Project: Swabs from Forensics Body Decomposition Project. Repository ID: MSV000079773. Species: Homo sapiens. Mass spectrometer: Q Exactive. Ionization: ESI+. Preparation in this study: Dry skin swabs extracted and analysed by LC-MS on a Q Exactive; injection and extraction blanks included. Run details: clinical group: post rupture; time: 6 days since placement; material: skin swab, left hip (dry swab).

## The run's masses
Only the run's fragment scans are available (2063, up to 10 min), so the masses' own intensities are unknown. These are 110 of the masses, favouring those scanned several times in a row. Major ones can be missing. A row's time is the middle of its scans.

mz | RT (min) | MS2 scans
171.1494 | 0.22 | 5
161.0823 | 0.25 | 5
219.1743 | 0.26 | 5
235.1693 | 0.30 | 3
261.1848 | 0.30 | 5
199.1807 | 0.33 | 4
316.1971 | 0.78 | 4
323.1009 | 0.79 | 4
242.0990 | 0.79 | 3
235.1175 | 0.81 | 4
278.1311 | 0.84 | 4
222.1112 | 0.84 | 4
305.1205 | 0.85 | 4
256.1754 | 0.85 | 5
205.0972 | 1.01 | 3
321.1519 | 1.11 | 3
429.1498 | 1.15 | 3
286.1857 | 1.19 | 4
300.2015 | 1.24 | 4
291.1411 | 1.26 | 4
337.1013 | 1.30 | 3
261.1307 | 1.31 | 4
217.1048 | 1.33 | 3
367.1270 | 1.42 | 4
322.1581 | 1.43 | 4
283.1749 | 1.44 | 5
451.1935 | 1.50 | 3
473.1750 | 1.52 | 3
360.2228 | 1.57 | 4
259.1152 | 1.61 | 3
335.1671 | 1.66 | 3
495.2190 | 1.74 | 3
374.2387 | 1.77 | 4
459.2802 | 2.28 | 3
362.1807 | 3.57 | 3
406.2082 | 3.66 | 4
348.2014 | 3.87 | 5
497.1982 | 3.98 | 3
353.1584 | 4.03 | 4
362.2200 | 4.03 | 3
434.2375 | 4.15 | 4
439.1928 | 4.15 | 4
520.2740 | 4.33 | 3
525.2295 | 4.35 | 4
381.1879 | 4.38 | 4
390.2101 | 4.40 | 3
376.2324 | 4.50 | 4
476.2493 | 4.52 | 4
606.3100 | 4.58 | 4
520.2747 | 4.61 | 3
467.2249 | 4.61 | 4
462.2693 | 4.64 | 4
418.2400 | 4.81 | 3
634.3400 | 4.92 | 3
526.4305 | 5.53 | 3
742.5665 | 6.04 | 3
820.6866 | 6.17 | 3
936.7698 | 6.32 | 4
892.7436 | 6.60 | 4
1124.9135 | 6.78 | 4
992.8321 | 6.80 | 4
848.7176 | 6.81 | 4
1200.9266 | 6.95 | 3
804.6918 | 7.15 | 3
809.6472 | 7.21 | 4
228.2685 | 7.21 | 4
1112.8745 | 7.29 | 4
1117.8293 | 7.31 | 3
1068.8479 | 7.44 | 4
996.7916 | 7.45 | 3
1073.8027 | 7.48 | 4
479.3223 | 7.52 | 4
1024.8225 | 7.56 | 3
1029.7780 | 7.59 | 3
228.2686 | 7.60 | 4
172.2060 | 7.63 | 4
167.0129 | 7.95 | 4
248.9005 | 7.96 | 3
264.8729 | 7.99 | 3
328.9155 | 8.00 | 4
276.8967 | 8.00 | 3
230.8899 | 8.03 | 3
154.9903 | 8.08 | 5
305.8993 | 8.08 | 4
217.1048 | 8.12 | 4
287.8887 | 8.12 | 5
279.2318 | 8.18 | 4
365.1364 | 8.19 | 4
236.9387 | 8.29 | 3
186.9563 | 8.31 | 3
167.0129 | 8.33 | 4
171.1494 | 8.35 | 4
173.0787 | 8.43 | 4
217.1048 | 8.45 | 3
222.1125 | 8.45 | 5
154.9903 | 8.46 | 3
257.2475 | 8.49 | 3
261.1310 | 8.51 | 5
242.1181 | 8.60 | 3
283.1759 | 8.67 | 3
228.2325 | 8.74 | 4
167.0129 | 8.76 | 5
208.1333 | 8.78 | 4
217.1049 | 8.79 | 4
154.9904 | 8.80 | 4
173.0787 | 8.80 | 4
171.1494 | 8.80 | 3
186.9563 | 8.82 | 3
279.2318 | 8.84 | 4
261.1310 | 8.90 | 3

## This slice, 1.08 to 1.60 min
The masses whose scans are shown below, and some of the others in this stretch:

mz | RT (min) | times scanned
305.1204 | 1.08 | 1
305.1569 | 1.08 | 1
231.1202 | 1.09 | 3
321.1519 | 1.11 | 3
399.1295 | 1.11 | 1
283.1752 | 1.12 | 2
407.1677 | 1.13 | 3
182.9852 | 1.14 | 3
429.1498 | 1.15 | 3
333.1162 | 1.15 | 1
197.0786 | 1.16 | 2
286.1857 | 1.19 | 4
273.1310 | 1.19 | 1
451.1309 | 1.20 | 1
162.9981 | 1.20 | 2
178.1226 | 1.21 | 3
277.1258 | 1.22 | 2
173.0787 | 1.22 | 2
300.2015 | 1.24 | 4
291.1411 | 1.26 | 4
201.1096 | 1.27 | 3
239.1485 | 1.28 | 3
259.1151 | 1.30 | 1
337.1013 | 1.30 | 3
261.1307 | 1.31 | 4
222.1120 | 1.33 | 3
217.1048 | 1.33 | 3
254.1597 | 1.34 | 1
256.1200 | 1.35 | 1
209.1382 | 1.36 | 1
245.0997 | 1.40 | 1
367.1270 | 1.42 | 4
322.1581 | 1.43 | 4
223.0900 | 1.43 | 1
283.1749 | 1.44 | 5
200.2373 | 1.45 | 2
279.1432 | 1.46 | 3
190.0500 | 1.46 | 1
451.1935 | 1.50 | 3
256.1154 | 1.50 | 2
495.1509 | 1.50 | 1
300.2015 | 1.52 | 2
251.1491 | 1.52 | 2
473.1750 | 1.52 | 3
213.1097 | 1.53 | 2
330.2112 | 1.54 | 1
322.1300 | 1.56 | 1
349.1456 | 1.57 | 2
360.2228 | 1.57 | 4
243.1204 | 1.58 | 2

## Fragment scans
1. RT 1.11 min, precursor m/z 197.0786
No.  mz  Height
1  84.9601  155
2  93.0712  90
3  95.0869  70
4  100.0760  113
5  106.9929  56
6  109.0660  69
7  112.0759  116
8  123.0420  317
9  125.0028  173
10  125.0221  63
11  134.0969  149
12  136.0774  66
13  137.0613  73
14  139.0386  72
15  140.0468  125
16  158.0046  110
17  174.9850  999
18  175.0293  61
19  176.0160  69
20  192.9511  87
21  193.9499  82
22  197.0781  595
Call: Ion formula probably C8H14NaO4+. Much of the strong signal is not assigned to this ion.

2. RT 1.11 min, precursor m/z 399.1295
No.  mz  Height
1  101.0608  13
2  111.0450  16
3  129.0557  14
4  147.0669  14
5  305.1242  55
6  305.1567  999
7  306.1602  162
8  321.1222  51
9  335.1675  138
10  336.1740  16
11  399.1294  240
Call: Tentative formulas, best first: C20H20FN4O2S+, score 0.90. If right, neutral C20H19FN4O2S, [M+H]+. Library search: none.

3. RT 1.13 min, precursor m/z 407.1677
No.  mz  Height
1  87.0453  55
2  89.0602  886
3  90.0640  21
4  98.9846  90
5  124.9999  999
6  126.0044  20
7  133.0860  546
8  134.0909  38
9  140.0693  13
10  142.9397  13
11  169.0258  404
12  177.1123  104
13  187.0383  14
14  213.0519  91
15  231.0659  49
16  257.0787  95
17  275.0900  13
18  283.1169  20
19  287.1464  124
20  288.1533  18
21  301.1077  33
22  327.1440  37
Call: Ion C14H32O11P+, likely [M+H]+ of C14H31O11P; structure open. Class: Organic phosphoric acids and derivatives.
Chance of each structure for C14H31O11P [M+H]+:
O=P(O)(O)OCCOCCOCCOCCOCCOCCOCCO (in silico): 0.20
not listed: 0.80
Peak assignments:
257.0787: C8H18O7P+
231.0659: C6H16O7P+
213.0519: C6H14O6P+
169.0258: C4H10O5P+
124.9999: C2H6O4P+
98.9846: H4O4P+
89.0602: C4H9O2+
87.0453: C4H7O2+

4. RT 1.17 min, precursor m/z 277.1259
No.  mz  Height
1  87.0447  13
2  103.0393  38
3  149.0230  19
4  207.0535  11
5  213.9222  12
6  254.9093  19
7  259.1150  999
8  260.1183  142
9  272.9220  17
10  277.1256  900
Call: Ion C10H22NaO7+, likely [M+Na]+ of C10H22O7; structure open.
Chance of each structure for C10H22O7 [M+Na]+:
Dipentaerythritol, OCC(CO)(CO)COCC(CO)(CO)CO: 0.10
not listed: 0.90
Peak assignments:
277.1256: C10H22NaO7+ precursor
259.1150: C10H20NaO6+ (H2O lost)

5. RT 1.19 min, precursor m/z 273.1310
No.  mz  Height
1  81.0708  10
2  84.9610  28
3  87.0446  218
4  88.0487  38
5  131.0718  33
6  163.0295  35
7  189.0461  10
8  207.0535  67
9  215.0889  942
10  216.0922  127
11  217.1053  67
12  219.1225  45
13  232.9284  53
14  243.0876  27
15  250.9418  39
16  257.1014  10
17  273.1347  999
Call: Ion formula probably C11H22NaO6+.
Peak assignments:
219.1225: C10H19O5+ (CH3NaO lost)
215.0889: C8H16NaO5+ (C3H6O lost)
87.0446: C4H7O2+

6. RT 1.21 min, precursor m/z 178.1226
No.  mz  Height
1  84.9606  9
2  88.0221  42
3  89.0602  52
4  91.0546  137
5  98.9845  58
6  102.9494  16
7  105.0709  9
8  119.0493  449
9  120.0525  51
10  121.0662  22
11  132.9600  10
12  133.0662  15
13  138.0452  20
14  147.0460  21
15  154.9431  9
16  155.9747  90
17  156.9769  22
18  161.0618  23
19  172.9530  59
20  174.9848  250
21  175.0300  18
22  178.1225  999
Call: Ion formula probably C11H16NO+.
Peak assignments:
178.1225: C11H16NO+ precursor
121.0662: C8H9O+ (C3H7N lost)
119.0493: C8H7O+ (C3H9N lost)
91.0546: C7H7+ (C4H9NO lost)

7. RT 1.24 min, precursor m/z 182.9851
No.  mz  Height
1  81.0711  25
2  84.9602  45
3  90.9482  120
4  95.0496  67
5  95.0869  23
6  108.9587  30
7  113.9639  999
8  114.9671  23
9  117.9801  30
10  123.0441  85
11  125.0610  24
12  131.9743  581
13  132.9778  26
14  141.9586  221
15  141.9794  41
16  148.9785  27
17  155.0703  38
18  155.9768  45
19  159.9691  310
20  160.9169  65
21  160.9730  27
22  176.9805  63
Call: Likely inorganic or metal-containing ion.

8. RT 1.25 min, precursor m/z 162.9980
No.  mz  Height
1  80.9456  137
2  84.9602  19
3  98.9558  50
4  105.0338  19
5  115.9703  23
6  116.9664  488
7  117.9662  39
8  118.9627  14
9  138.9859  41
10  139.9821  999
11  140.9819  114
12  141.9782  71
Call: Likely inorganic or metal-containing ion.

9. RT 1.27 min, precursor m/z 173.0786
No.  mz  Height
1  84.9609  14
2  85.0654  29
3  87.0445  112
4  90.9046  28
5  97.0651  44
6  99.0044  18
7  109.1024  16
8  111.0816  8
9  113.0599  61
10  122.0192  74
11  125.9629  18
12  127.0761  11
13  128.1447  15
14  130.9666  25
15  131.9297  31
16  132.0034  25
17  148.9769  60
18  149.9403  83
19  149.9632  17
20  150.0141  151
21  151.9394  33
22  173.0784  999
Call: Ion formula probably C6H14NaO4+. This spectrum alone may not be enough to confirm it.

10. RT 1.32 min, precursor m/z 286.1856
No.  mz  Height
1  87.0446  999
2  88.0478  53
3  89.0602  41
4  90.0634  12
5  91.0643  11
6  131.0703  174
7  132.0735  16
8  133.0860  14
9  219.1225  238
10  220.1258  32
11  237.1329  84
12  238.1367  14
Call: Ion C11H28NO7+, likely [M+NH4]+ of C11H24O7; structure open.
Chance of each structure for C11H24O7 [M+NH4]+:
COC(O)COCCOCCOCCOCCO: 0.15
not listed: 0.85
Peak assignments:
237.1329: C10H21O6+
219.1225: C10H19O5+
131.0703: C6H11O3+
89.0602: C4H9O2+
87.0446: C4H7O2+

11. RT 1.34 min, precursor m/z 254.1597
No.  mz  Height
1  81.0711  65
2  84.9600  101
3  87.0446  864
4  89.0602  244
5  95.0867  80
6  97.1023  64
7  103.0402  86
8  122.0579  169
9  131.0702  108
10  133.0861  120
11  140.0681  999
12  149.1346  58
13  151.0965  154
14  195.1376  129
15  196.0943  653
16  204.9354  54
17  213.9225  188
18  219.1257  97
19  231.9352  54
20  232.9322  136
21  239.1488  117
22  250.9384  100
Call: Low-mass fragments fit 97.1023 C7H13+, 95.0867 C7H11+, 89.0602 C4H9O2+, 81.0711 C6H9+. Possible markers: 89.0602 (polyethylene glycol unit). No formula scored well. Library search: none.

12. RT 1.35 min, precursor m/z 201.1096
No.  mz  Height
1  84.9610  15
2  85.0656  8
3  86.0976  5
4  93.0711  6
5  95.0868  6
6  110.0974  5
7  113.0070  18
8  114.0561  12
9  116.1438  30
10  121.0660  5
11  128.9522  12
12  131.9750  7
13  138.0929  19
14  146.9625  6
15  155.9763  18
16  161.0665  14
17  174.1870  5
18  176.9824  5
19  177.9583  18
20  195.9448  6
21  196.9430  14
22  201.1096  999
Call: No formula scored well. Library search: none.

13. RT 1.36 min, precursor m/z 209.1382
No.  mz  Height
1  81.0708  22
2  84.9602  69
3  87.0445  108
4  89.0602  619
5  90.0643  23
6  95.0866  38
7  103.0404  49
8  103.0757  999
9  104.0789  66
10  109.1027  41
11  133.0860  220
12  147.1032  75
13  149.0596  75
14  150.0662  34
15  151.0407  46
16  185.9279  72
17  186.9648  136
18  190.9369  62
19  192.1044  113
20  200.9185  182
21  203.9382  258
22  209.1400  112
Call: Tentatively COCCOCCOCCOCCO or a related isomer (C9H20O5, [M+H]+). Class: Organooxygen compounds.
Chance of each structure for C9H20O5 [M+H]+:
COCCOCCOCCOCCO: 0.34
not listed: 0.66
Peak assignments:
209.1400: C9H21O5+ precursor
147.1032: C7H15O3+ (C2H6O2 lost)
109.1027: C8H13+
103.0757: C5H11O2+
103.0404: C4H7O3+
89.0602: C4H9O2+
87.0445: C4H7O2+

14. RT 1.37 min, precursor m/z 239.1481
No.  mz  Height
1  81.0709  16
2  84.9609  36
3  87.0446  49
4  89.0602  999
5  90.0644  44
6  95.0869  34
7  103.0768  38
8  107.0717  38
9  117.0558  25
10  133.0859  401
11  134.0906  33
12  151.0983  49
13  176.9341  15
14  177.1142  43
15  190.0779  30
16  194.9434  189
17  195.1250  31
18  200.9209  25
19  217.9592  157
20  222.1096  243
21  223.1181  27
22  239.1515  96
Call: [M+H]+ of C10H22O6, probably pentaethylene glycol, OCCOCCOCCOCCOCCO. Class: Organooxygen compounds.
Chance of each structure for C10H22O6 [M+H]+:
pentaethylene glycol, OCCOCCOCCOCCOCCO: 0.75
not listed: 0.25
Peak assignments:
239.1515: C10H23O6+ precursor
151.0983: C6H15O4+ (C4H8O2 lost)
89.0602: C4H9O2+
87.0446: C4H7O2+

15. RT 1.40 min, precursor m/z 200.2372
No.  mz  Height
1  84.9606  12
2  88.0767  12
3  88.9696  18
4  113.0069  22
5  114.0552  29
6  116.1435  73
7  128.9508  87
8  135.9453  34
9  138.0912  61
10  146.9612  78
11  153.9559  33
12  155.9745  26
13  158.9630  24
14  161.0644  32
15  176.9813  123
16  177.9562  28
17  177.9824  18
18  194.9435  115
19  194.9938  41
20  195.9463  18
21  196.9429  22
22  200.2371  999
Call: Likely inorganic or metal-containing ion.

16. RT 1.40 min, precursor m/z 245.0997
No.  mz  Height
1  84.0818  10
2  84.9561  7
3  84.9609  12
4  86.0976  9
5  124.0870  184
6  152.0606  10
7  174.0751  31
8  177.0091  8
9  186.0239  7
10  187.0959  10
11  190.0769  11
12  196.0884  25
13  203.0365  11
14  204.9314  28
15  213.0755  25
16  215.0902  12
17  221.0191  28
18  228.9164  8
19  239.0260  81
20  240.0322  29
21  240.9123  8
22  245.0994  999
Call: Ion formula probably C9H18NaO6+. This ion alone may not settle the call.

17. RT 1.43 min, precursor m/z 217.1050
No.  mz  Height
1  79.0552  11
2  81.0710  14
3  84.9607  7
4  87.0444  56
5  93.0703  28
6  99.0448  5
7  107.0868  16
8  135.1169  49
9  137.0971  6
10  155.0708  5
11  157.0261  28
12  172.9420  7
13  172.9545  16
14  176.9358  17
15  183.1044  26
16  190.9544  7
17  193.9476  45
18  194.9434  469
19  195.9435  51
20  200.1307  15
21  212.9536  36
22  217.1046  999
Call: Likely inorganic or metal-containing ion.

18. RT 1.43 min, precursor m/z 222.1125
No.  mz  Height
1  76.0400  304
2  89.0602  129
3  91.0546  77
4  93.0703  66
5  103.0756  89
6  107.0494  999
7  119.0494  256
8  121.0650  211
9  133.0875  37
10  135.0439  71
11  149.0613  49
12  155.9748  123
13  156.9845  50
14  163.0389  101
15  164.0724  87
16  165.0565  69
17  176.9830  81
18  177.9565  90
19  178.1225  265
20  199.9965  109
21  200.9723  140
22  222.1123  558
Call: Ion C12H16NO3+, likely [M+H]+ of C12H15NO3; structure open.
Peak assignments:
222.1123: C12H16NO3+ precursor
178.1225: C11H16NO+ (CO2 lost)
165.0565: C9H9O3+ (C3H7N lost)
164.0724: C9H10NO2+ (C3H6O lost)
163.0389: C9H7O3+ (C3H9N lost)
149.0613: C9H9O2+ (C3H7NO lost)
135.0439: C8H7O2+ (C4H9NO lost)
121.0650: C8H9O+
119.0494: C8H7O+
107.0494: C7H7O+
103.0756: C5H11O2+
93.0703: C7H9+
91.0546: C7H7+
76.0400: C2H6NO2+

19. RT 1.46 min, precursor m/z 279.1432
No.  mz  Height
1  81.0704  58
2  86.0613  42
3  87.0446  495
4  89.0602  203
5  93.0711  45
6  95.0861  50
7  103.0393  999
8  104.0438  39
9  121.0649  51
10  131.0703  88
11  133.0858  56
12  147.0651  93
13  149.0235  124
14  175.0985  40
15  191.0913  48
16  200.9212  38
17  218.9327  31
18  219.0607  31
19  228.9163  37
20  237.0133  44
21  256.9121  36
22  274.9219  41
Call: Ion C12H23O7+, likely [M+H]+ of C12H22O7; structure open.
Chance of each structure for C12H22O7 [M+H]+:
1,4,7,10,13,16-hexaoxacyclooctadecan-2-one, O=C1COCCOCCOCCOCCOCCO1: 0.28
not listed: 0.72
Peak assignments:
191.0913: C8H15O5+ (C4H8O2 lost)
149.0235: C8H5O3+
147.0651: C6H11O4+
131.0703: C6H11O3+
121.0649: C8H9O+
103.0393: C4H7O3+
95.0861: C7H11+
93.0711: C7H9+
89.0602: C4H9O2+
87.0446: C4H7O2+
81.0704: C6H9+

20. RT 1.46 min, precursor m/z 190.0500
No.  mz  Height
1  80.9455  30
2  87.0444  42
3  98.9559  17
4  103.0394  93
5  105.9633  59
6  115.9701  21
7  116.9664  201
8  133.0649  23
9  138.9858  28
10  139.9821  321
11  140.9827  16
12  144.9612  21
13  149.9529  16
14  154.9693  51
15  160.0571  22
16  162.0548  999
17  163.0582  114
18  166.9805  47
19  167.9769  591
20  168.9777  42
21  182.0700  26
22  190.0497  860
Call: [M+H]+ of C10H7NO3, probably Kynurenic acid, O=C(O)c1cc(=O)c2ccccc2[nH]1.

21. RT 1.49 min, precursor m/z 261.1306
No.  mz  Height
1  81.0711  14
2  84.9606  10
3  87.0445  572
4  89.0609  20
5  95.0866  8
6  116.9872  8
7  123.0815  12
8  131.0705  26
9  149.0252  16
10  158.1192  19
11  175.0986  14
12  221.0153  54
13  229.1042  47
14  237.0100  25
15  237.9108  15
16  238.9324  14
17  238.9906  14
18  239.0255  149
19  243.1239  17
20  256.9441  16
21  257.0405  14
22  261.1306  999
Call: Tentatively pentaethylene glycol, OCCOCCOCCOCCOCCO or a related isomer (C10H22O6, [M+Na]+). This ion alone may not settle the call.
Peak assignments:
261.1306: C10H22NaO6+ precursor
229.1042: C9H18NaO5+ (CH4O lost)
131.0705: C6H11O3+
87.0445: C4H7O2+

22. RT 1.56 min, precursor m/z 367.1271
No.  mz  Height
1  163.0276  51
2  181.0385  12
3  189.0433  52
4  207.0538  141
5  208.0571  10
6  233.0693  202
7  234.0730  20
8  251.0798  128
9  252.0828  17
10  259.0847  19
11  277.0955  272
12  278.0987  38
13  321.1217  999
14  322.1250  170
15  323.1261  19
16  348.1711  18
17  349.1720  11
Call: Neutral losses: CH2O2 to 321.1217. Tentative formulas, best first: C15H19N4O7+, score 0.09. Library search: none.

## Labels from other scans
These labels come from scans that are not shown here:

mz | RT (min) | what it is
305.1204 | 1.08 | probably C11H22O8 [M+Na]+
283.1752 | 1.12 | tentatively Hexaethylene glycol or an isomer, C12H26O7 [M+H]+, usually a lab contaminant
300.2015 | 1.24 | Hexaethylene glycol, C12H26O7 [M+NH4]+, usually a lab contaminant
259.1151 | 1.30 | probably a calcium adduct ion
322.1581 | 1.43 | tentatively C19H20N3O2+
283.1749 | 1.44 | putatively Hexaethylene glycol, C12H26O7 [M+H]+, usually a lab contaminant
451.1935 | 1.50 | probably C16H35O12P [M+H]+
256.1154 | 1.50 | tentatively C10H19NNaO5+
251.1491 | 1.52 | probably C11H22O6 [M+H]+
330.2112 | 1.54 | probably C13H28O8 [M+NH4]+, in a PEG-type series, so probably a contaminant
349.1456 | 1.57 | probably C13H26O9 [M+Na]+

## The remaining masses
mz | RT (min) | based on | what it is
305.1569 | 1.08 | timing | probably [M+Na]+ of the molecule that gives 283.1752 (tentatively Hexaethylene glycol or an isomer), usually a lab contaminant
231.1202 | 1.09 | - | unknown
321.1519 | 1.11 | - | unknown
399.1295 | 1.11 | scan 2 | unknown
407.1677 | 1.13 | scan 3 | probably C14H31O11P [M+H]+
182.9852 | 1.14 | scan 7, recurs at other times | probably an inorganic or metal-containing ion (perhaps background, or a peak's tail)
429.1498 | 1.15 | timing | probably [M+Na]+ of the molecule that gives 407.1677 (C14H31O11P)
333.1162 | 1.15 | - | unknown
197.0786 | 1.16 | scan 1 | tentatively C8H14NaO4+ (the spectrum may be mixed)
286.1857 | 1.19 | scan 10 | probably C11H24O7 [M+NH4]+
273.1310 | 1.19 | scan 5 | tentatively C11H22NaO6+
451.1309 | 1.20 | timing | probably [M+2Na-H]+ of the molecule that gives 407.1677 (C14H31O11P)
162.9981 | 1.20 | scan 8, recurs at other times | probably an inorganic or metal-containing ion (perhaps background, or a peak's tail)
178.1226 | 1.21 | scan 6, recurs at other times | tentatively C11H16NO+ (perhaps background, or a peak's tail)
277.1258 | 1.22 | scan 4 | probably C10H22O7 [M+Na]+
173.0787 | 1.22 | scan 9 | tentatively C6H14NaO4+
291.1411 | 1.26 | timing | probably [M+Na]+ of the molecule that gives 286.1857 (C11H24O7)
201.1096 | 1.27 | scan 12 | unknown
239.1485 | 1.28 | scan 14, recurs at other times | likely pentaethylene glycol, C10H22O6 [M+H]+, usually a lab contaminant (perhaps background, or a peak's tail)
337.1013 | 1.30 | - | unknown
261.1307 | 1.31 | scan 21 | tentatively pentaethylene glycol or an isomer, C10H22O6 [M+Na]+, usually a lab contaminant
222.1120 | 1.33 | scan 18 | probably C12H15NO3 [M+H]+
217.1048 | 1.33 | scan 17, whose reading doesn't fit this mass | unknown
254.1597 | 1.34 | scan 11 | unknown
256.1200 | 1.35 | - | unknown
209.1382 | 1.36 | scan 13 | tentatively COCCOCCOCCOCCO or an isomer, C9H20O5 [M+H]+, usually a lab contaminant
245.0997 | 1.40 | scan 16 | tentatively C9H18NaO6+
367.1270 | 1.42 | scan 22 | unknown
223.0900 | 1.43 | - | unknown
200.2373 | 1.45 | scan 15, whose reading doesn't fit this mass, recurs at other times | unknown (perhaps background, or a peak's tail)
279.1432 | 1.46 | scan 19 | probably C12H22O7 [M+H]+
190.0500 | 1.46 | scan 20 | likely Kynurenic acid, C10H7NO3 [M+H]+
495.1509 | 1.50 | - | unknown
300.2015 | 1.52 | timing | probably [M+NH4]+ of the molecule that gives 283.1749 (putatively Hexaethylene glycol), usually a lab contaminant
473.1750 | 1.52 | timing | probably [M+Na]+ of the molecule that gives 451.1935 (C16H35O12P)
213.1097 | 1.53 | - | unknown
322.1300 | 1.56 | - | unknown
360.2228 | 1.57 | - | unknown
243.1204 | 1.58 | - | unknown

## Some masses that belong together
- At 1.12 min, 2 masses probably come from one molecule, tentatively Hexaethylene glycol or an isomer (C12H26O7), usually a lab contaminant: 283.1752 [M+H]+ and 305.1569 [M+Na]+.
- At 1.13 min, 3 masses probably come from one molecule, C14H31O11P: 407.1677 [M+H]+, 429.1498 [M+Na]+ and 451.1309 [M+2Na-H]+.
- At 1.19 min, 2 masses probably come from one molecule, C11H24O7: 286.1857 [M+NH4]+ and 291.1411 [M+Na]+.
- At 1.44 min, 2 masses probably come from one molecule, putatively Hexaethylene glycol (C12H26O7), usually a lab contaminant: 283.1749 [M+H]+ and 300.2015 [M+NH4]+.
- At 1.50 min, 2 masses probably come from one molecule, C16H35O12P: 451.1935 [M+H]+ and 473.1750 [M+Na]+.